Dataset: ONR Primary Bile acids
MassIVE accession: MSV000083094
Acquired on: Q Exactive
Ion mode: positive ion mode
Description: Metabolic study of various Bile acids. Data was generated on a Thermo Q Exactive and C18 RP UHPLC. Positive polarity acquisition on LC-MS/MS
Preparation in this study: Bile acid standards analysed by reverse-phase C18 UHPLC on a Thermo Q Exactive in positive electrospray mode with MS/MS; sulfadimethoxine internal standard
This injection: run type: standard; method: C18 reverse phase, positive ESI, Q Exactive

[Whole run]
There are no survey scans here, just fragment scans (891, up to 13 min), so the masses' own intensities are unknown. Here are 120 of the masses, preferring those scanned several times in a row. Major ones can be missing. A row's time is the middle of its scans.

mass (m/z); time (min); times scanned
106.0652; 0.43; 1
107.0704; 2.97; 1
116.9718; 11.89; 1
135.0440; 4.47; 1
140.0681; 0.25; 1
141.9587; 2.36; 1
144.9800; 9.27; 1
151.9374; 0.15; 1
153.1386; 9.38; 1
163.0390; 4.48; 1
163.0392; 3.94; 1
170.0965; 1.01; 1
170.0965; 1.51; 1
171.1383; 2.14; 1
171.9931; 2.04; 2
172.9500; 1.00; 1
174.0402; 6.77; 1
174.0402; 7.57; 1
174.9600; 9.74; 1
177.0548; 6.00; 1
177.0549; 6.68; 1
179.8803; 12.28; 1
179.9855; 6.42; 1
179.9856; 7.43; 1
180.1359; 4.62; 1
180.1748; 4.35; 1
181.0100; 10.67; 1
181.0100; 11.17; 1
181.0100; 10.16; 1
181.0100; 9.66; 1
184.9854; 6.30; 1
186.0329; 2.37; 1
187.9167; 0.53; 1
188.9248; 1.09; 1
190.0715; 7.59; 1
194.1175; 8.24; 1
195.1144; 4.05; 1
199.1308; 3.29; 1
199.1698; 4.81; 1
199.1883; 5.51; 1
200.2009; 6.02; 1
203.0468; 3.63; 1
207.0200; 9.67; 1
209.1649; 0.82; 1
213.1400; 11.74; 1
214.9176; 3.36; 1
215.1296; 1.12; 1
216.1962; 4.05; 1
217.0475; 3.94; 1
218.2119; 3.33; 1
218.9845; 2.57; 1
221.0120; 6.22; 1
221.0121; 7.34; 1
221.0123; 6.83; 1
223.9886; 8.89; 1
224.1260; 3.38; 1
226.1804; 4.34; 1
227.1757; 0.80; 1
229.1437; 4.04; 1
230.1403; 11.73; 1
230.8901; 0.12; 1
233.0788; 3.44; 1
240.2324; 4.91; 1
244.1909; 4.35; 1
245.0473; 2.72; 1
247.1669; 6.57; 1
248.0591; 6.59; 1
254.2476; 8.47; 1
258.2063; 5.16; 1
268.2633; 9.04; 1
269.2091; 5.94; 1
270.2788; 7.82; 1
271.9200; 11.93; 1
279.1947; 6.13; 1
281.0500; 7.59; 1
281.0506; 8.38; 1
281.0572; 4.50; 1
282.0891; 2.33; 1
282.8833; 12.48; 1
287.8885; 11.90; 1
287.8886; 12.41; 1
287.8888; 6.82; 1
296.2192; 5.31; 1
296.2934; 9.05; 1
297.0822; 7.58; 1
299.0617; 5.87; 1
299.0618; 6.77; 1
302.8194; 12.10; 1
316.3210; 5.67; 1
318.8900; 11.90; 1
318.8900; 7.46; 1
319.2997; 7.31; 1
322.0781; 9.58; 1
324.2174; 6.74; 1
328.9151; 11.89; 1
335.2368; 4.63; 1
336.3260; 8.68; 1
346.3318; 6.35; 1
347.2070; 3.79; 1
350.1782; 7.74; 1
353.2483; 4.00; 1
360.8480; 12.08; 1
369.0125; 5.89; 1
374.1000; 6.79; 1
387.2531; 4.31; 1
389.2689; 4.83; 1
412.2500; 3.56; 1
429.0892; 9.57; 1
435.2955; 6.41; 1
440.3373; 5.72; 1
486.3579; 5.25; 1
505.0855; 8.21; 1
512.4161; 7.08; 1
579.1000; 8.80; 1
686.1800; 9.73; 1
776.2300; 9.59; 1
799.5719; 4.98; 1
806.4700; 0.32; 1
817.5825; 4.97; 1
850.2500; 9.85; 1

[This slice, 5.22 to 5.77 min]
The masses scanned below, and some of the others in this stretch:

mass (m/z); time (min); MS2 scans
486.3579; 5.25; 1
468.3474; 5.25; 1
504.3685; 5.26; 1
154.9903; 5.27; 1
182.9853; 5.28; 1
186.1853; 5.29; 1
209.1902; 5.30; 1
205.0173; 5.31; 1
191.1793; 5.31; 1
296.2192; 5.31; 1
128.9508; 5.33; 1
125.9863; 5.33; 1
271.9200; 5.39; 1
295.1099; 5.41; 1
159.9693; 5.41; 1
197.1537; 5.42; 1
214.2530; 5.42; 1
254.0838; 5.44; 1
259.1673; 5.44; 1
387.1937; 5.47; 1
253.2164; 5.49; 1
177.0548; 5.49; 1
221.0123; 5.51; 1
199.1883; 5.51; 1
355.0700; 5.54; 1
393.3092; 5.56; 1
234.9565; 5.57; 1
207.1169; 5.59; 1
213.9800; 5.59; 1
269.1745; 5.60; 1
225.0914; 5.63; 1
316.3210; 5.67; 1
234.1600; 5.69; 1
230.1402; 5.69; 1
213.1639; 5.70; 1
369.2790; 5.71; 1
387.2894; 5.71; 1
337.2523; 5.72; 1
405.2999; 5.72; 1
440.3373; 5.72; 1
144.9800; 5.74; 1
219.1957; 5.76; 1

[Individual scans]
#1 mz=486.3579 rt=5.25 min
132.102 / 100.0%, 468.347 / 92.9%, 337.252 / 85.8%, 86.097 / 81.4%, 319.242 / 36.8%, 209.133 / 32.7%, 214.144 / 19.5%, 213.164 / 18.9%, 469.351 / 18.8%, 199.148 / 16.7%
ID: [M+H-2H2O]+ of C30H51NO6; probably Leucocholic acid, CC(C)CC(NC(=O)CCC(C)C1CCC2C3C(O)CC4CC(O)CCC4(C)C3CC(O)C12C)C(=O)O or a near isomer. Estimated probability 0.86. Likely class: Steroids and steroid derivatives.
Assigned peaks: 468.347: C30H46NO3+ (loss of H2O) | 337.252: C24H33O+ | 214.144: C11H20NO3+ | 213.164: C16H21+ | 209.133: C16H17+ | 199.148: C15H19+ | 132.102: C6H14NO2+ | 86.097: C5H12N+
Ranked candidates for C30H51NO6 [M+H-2H2O]+: Leucocholic acid, CC(C)CC(NC(=O)CCC(C)C1CCC2C3C(O)CC4CC(O)CCC4(C)C3CC(O)C12C)C(=O)O, p=0.47 | Ile-CA, CCC(C)C(NC(=O)CCC(C)C1CCC2C3C(O)CC4CC(O)CCC4(C)C3CC(O)C12C)C(=O)O, p=0.21 | none of these, p=0.32

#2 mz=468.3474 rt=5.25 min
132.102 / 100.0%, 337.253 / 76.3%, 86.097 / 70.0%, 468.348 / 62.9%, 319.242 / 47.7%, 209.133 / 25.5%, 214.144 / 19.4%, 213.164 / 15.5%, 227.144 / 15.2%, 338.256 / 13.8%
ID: Level 3: related to the [M+H-2H2O]+ ion of Ile-DCA, CCC(C)C(NC(=O)CCC(C)C1CCC2C3CCC4CC(O)CCC4(C)C3CC(O)C12C)C(=O)O, with -H2 (-2.0157 Da). That gives C30H46NO3+. Treat the relationship as a lead only.
Assigned peaks: 468.348: C30H46NO3+ (precursor) | 337.253: C24H33O+ | 319.242: C24H31+ | 227.144: C16H19O+ | 214.144: C11H20NO3+ | 213.164: C16H21+ | 209.133: C16H17+ | 132.102: C6H14NO2+ | 86.097: C5H12N+

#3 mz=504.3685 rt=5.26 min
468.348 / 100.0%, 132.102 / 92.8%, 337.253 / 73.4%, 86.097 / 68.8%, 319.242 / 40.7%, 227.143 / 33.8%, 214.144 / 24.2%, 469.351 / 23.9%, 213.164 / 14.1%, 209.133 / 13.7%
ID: Appears at about the same time as scan 1, and together they fit one molecule, C30H51NO6, as [M+H-2H2O]+ there and [M+H-H2O]+ here. The ion is then C30H50NO5+.
Assigned peaks: 468.348: C30H46NO3+ (loss of 2 H2O) | 227.143: C16H19O+ | 214.144: C11H20NO3+ | 213.164: C16H21+ | 209.133: C16H17+ | 132.102: C6H14NO2+ | 86.097: C5H12N+

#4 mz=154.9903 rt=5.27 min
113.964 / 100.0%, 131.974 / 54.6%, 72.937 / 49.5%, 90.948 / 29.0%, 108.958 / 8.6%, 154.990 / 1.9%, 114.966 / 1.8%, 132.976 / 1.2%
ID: Reads as inorganic or metal-containing ion. Estimated probability 0.80.

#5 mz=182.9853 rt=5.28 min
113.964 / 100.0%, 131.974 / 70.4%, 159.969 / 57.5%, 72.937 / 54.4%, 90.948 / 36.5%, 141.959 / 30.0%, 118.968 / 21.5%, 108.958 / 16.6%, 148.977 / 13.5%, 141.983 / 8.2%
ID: Reads as inorganic or metal-containing ion. Estimated probability 0.80.

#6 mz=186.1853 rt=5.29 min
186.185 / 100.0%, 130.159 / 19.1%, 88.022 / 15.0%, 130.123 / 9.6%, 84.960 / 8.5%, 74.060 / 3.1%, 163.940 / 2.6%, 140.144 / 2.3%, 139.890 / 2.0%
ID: Ion C11H24NO+, likely [M+H]+ of C11H23NO; structure open. Estimated probability 0.92. Likely class: Carboxylic acids and derivatives.
Assigned peaks: 186.185: C11H24NO+ (precursor) | 140.144: C9H18N+ (loss of C2H6O) | 130.159: C8H20N+ (loss of C3H4O) | 130.123: C7H16NO+ (loss of C4H8) | 74.060: C3H8NO+
Ranked candidates for C11H23NO [M+H]+: N,N-dibutylpropanamide, CCCCN(CCCC)C(=O)CC, p=0.43 | N-(2,2,4-trimethylpentyl)propanamide, CCC(=O)NCC(C)(C)CC(C)C, p=0.04 | none of these, p=0.53

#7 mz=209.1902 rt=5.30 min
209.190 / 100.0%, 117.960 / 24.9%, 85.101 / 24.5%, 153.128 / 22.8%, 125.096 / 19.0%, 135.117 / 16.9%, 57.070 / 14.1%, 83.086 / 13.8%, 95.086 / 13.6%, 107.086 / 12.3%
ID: Composition C14H25O+; not identified further. Estimated probability 1.00.
Assigned peaks: 209.190: C14H25O+ (precursor) | 153.128: C10H17O+ (loss of C4H8) | 135.117: C10H15+ (loss of C4H10O) | 125.096: C8H13O+ (loss of C6H12) | 107.086: C8H11+ | 95.086: C7H11+ | 85.101: C6H13+ | 83.086: C6H11+ | 57.070: C4H9+

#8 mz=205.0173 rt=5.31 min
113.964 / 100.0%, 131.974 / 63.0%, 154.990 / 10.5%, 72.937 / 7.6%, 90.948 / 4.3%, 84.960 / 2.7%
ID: Reads as inorganic or metal-containing ion. Estimated probability 0.80.

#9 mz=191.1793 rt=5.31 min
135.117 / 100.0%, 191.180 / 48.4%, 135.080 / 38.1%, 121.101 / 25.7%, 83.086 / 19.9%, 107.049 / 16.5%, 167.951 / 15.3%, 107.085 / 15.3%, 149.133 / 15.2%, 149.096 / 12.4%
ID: Composition C14H23+; not identified further. Estimated probability 1.00.
Assigned peaks: 191.180: C14H23+ (precursor) | 149.133: C11H17+ (loss of C3H6) | 135.117: C10H15+ (loss of C4H8) | 121.101: C9H13+ (loss of C5H10) | 107.085: C8H11+ (loss of C6H12) | 83.086: C6H11+
Ranked candidates for C14H24O [M+H-H2O]+: CC(C)=CC1(O)C2(C)CCC(C2)C1(C)C, p=0.08 | 2-methyl-4-(2,6,6-trimethylcyclohexen-1-yl)but-3-en-2-ol, CC1=C(C=CC(C)(C)O)C(C)(C)CCC1, p=0.04 | 1,2,3,3,5,6-hexamethylbicyclo[2.2.2]oct-5-en-2-ol, CC1=C(C)C2(C)CCC1C(C)(C)C2(C)O, p=0.03 | none of these, p=0.85

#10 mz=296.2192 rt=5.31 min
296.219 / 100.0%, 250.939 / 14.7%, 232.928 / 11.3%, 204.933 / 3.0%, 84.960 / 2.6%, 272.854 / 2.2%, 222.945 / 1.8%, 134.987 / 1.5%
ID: Reads as inorganic or metal-containing ion. Estimated probability 0.80.

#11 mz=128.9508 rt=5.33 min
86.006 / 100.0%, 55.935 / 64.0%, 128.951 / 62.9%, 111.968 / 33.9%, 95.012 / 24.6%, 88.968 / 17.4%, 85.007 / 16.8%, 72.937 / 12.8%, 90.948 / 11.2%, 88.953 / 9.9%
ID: Reads as inorganic or metal-containing ion. This scan alone may not settle the call. Estimated probability 0.78.

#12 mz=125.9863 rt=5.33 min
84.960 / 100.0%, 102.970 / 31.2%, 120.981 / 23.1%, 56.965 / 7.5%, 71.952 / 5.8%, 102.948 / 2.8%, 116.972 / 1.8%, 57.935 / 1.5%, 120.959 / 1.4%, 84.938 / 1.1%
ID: Reads as inorganic or metal-containing ion. Estimated probability 0.80.

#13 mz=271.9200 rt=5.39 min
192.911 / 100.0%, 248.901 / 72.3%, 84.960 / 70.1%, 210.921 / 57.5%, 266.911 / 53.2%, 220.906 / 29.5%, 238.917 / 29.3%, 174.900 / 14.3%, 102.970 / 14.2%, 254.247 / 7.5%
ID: Reads as inorganic or metal-containing ion. Estimated probability 0.80.

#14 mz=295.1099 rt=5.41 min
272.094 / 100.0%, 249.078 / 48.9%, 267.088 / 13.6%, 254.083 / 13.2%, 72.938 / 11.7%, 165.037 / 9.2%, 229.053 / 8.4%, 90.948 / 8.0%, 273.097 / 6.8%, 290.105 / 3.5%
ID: Reads as iron adduct ion (FeC13H23N2O2+). Estimated probability 0.70.

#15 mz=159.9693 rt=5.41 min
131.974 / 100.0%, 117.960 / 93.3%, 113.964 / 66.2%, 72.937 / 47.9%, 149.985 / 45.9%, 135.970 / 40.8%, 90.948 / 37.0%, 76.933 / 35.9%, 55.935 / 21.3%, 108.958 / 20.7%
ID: Reads as inorganic or metal-containing ion. Estimated probability 0.80.

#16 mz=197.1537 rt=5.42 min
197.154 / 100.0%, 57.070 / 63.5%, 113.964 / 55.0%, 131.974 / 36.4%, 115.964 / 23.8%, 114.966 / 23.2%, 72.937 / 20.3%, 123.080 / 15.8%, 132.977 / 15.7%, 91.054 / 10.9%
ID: Ion C12H21O2+, likely [M+H]+ of C12H20O2; structure open.

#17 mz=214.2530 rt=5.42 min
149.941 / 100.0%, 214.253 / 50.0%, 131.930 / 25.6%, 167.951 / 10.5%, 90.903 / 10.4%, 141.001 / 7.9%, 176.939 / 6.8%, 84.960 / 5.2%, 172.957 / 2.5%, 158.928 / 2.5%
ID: Tentative composition C14H32N+. Much of the strong signal is not assigned to this ion.

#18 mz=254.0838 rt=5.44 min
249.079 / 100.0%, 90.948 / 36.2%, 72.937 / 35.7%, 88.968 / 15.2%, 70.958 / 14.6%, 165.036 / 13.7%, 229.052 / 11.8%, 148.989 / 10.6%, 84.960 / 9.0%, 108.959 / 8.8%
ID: Reads as iron adduct ion (FeC11H20NO2+). Estimated probability 0.87.

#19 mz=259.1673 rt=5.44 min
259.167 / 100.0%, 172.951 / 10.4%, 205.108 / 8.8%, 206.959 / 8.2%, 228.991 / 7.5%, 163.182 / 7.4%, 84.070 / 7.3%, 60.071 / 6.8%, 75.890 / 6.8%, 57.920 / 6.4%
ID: Tentative composition C15H24NaO2+. This ion alone may not settle the call.

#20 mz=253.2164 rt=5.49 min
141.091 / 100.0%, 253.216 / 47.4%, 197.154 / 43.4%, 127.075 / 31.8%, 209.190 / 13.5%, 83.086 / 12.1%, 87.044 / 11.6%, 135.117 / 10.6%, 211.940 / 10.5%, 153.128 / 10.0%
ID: Composition C16H29O2+; not identified further. Estimated probability 0.99.
Assigned peaks: 253.216: C16H29O2+ (precursor) | 209.190: C14H25O+ (loss of C2H4O) | 197.154: C12H21O2+ (loss of C4H8) | 153.128: C10H17O+ | 141.091: C8H13O2+ | 135.117: C10H15+ | 127.075: C7H11O2+ | 87.044: C4H7O2+ | 83.086: C6H11+

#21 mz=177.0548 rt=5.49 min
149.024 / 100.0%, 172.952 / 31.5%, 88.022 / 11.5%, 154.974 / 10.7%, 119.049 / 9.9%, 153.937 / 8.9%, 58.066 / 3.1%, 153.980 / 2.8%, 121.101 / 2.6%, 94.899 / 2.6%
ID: [M+H-H2O]+ of C10H10O4; best candidate, uncertain: Monoethyl phthalate, CCOC(=O)c1ccccc1C(=O)O. The call may need more than this one scan. Estimated probability 0.51.
Assigned peaks: 149.024: C8H5O3+ (loss of C2H4) | 119.049: C8H7O+ (loss of C2H2O2)
Ranked candidates for C10H10O4 [M+H-H2O]+: Monoethyl phthalate, CCOC(=O)c1ccccc1C(=O)O, p=0.51 | none of these, p=0.49

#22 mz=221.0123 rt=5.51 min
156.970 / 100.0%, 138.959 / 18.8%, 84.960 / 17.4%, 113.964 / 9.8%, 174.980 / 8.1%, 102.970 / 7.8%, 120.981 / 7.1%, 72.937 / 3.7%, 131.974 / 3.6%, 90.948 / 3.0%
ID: Reads as inorganic or metal-containing ion. Estimated probability 0.80.

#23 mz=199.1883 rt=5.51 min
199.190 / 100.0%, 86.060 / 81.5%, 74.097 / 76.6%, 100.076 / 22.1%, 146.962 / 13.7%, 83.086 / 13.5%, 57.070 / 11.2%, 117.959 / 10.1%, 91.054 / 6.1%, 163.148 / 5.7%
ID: No confident match or formula.

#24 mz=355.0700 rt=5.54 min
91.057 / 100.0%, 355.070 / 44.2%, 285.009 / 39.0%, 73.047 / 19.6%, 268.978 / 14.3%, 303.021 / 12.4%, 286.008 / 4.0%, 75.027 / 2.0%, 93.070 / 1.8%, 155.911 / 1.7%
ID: Reads as siloxane background ion. Estimated probability 0.95.

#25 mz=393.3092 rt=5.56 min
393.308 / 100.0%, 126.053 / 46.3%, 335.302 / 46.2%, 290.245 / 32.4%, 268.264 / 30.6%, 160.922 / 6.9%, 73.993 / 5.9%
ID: [M+Na]+ of C21H42N2O3; probably Myristamidopropyl betaine, CCCCCCCCCCCCCC(=O)NCCC[N+](C)(C)CC(=O)[O-] or a near isomer. Estimated probability 0.74. Likely class: Carboxylic acids and derivatives.
Assigned peaks: 393.308: C21H42N2NaO3+ (precursor) | 335.302: C19H40N2NaO+ (loss of C2H2O2) | 290.245: C17H33NNaO+ | 268.264: C17H34NO+ | 126.053: C4H9NNaO2+

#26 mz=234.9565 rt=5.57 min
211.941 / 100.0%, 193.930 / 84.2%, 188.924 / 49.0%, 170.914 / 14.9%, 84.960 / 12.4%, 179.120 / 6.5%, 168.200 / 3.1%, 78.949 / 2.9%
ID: Reads as inorganic or metal-containing ion. Estimated probability 0.80.

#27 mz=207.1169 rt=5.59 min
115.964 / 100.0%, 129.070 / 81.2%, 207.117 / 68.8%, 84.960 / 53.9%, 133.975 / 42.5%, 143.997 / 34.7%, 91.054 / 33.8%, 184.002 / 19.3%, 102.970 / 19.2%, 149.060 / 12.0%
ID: Tentative composition C16H15+. The call may need more than this one scan. Much of the strong signal is not assigned to this ion.

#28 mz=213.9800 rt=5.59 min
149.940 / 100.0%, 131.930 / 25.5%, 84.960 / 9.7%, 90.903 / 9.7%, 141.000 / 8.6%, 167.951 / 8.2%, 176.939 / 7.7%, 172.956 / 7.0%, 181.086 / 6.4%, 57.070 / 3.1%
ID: Reads as inorganic or metal-containing ion. Estimated probability 0.80.

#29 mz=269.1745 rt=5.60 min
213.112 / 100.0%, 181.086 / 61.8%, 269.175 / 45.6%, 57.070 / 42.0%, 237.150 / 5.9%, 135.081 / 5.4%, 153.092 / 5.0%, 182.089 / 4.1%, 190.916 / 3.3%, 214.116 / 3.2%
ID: Ion C15H25O4+, likely [M+H]+ of C15H24O4; structure open. Estimated probability 0.97.
Assigned peaks: 269.175: C15H25O4+ (precursor) | 213.112: C11H17O4+ (loss of C4H8) | 181.086: C10H13O3+ (loss of C5H12O) | 153.092: C9H13O2+ | 135.081: C9H11O+ | 57.070: C4H9+

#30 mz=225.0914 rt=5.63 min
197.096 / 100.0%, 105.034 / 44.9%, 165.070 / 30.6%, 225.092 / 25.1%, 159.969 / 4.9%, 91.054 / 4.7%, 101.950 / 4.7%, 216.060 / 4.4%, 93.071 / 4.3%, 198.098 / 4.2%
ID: [M+H-H2O]+ of C15H14O3; best candidate, uncertain: methyl 2-hydroxy-2,2-diphenylacetate, COC(=O)C(O)(c1ccccc1)c1ccccc1. Estimated probability 0.67.
Assigned peaks: 225.092: C15H13O2+ (precursor) | 197.096: C14H13O+ (loss of CO) | 165.070: C13H9+ (loss of C2H4O2) | 105.034: C7H5O+ | 93.071: C7H9+ | 91.054: C7H7+
Ranked candidates for C15H14O3 [M+H-H2O]+: methyl 2-hydroxy-2,2-diphenylacetate, COC(=O)C(O)(c1ccccc1)c1ccccc1, p=0.67 | none of these, p=0.33

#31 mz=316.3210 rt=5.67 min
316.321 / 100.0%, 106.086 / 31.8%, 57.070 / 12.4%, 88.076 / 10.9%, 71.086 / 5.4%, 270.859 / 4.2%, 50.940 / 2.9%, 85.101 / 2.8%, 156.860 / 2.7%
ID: Composition C19H42NO2+; not identified further. Estimated probability 1.00.
Assigned peaks: 316.321: C19H42NO2+ (precursor) | 85.101: C6H13+ | 71.086: C5H11+ | 57.070: C4H9+

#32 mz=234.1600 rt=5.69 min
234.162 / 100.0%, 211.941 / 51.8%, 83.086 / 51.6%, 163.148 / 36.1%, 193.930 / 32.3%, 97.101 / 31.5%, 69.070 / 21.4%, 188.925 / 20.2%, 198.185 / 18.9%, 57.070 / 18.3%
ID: No annotation.

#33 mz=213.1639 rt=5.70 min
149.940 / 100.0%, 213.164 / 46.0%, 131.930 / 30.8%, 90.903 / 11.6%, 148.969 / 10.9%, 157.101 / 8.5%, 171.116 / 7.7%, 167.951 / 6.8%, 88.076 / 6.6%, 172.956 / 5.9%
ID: Tentative composition C16H21+. The call may need more than this one scan. Much of the strong signal is not assigned to this ion.

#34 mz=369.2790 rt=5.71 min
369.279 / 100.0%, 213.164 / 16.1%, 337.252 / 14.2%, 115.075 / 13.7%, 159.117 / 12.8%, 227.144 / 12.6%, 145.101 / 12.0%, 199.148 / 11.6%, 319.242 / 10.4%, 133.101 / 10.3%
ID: Composition C25H37O2+; not identified further. Estimated probability 1.00.
Assigned peaks: 369.279: C25H37O2+ (precursor) | 337.252: C24H33O+ (loss of CH4O) | 319.242: C24H31+ | 227.144: C16H19O+ | 213.164: C16H21+ | 199.148: C15H19+ | 159.117: C12H15+ | 145.101: C11H13+ | 133.101: C10H13+ | 115.075: C6H11O2+

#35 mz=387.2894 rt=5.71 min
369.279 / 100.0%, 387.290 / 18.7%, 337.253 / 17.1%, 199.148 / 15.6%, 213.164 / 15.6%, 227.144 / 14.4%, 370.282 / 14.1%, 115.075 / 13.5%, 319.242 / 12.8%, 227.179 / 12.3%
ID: Composition C25H39O3+; not identified further. Estimated probability 1.00.
Assigned peaks: 387.290: C25H39O3+ (precursor) | 369.279: C25H37O2+ (loss of H2O) | 337.253: C24H33O+ | 319.242: C24H31+ | 227.179: C17H23+ | 227.144: C16H19O+ | 213.164: C16H21+ | 199.148: C15H19+ | 115.075: C6H11O2+

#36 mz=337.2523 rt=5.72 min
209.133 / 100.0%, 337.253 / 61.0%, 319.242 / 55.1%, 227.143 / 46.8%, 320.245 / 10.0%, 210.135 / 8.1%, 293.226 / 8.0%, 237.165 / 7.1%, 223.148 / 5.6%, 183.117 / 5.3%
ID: Tentative composition C24H33O+. Estimated probability 0.84.
Assigned peaks: 337.253: C24H33O+ (precursor) | 319.242: C24H31+ (loss of H2O) | 293.226: C22H29+ (loss of C2H4O) | 237.165: C18H21+ | 227.143: C16H19O+ | 223.148: C17H19+ | 209.133: C16H17+ | 183.117: C14H15+

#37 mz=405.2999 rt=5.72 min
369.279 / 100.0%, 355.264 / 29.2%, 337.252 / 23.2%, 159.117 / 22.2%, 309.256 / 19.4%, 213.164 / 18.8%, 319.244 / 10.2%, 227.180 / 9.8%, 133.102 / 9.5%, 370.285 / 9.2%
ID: Composition C25H41O4+; not identified further. Estimated probability 1.00. Likely class: Steroids and steroid derivatives.
Assigned peaks: 369.279: C25H37O2+ (loss of 2 H2O) | 355.264: C24H35O2+ | 337.252: C24H33O+ | 227.180: C17H23+ | 213.164: C16H21+ | 159.117: C12H15+ | 133.102: C10H13+

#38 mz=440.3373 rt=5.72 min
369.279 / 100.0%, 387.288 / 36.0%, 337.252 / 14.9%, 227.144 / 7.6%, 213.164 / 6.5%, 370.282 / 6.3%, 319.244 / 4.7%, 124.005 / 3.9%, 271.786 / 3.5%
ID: C25H42O5, seen as [M+NH4]+. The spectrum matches Cholic Acid, Methyl Ester, C(C)(CCC(=O)OC)C1CCC2C3C(O)CC4CC(O)CCC4(C)C3CC(O)C12C (MSI level 2). Compound class: Lipids and lipid-like molecules > Steroids and steroid derivatives.
Assigned peaks: 369.279: C25H37O2+ | 337.252: C24H33O+ | 213.164: C16H21+

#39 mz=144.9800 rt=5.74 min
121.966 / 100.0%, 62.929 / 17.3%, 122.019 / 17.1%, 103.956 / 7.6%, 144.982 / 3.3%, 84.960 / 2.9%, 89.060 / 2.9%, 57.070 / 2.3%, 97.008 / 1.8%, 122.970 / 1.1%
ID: Reads as inorganic or metal-containing ion. Estimated probability 0.80.

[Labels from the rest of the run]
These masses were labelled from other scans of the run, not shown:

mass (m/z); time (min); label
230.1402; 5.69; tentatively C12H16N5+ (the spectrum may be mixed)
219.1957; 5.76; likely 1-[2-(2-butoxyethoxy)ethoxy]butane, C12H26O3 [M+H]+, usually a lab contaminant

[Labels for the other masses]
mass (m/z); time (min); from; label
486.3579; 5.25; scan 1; likely Leucocholic acid or an isomer, C30H51NO6 [M+H-2H2O]+
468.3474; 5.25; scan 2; C30H46NO3+
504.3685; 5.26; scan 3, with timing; probably [M+H-H2O]+ of the molecule that gives 486.3579 (likely Leucocholic acid or an isomer)
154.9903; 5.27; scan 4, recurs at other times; probably an inorganic or metal-containing ion (perhaps background, or a peak's tail)
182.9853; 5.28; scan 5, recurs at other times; probably an inorganic or metal-containing ion (perhaps background, or a peak's tail)
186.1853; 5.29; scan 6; probably C11H23NO [M+H]+
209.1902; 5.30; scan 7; C14H25O+
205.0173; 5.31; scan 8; probably an inorganic or metal-containing ion
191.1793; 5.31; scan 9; C14H23+
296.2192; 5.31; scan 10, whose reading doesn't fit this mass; not assigned
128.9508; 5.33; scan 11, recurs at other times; probably an inorganic or metal-containing ion (perhaps background, or a peak's tail)
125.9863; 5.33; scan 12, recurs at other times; probably an inorganic or metal-containing ion (perhaps background, or a peak's tail)
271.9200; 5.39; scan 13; probably an inorganic or metal-containing ion
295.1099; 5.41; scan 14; probably an iron adduct ion
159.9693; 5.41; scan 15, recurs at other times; probably an inorganic or metal-containing ion (perhaps background, or a peak's tail)
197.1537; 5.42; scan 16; probably C12H20O2 [M+H]+
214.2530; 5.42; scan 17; tentatively C14H32N+ (the spectrum may be mixed)
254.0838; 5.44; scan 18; probably an iron adduct ion
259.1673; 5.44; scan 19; tentatively C15H24NaO2+
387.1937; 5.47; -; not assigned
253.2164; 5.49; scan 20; C16H29O2+
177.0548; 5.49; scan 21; tentatively Monoethyl phthalate, C10H10O4 [M+H-H2O]+, usually a lab contaminant
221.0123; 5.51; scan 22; probably an inorganic or metal-containing ion
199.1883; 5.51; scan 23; not assigned
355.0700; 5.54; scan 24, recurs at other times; probably a siloxane background ion (perhaps background, or a peak's tail)
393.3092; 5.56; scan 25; likely Myristamidopropyl betaine or an isomer, C21H42N2O3 [M+Na]+, usually a lab contaminant
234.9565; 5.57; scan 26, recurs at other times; probably an inorganic or metal-containing ion (perhaps background, or a peak's tail)
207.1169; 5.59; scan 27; tentatively C16H15+ (the spectrum may be mixed)
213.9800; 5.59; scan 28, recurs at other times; probably an inorganic or metal-containing ion (perhaps background, or a peak's tail)
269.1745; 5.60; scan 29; probably C15H24O4 [M+H]+
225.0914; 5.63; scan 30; tentatively methyl 2-hydroxy-2,2-diphenylacetate, C15H14O3 [M+H-H2O]+
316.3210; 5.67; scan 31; C19H42NO2+
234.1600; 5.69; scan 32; not assigned
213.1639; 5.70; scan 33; tentatively C16H21+ (the spectrum may be mixed)
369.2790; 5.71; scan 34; C25H37O2+
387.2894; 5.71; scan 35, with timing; probably [M+H-2H2O]+ of the molecule that gives 440.3373 (putatively Cholic Acid, Methyl Ester)
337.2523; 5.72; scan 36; tentatively C24H33O+
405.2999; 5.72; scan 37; C25H41O4+
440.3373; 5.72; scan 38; putatively Cholic Acid, Methyl Ester, C25H42O5 [M+NH4]+
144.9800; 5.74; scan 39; probably an inorganic or metal-containing ion

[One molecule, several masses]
- At 5.25 min, 2 masses probably come from one molecule, likely Leucocholic acid or an isomer (C30H51NO6): 486.3579 [M+H-2H2O]+ and 504.3685 [M+H-H2O]+.
- At 5.72 min, 2 masses probably come from one molecule, putatively Cholic Acid, Methyl Ester (C25H42O5): 440.3373 [M+NH4]+ and 387.2894 [M+H-2H2O]+.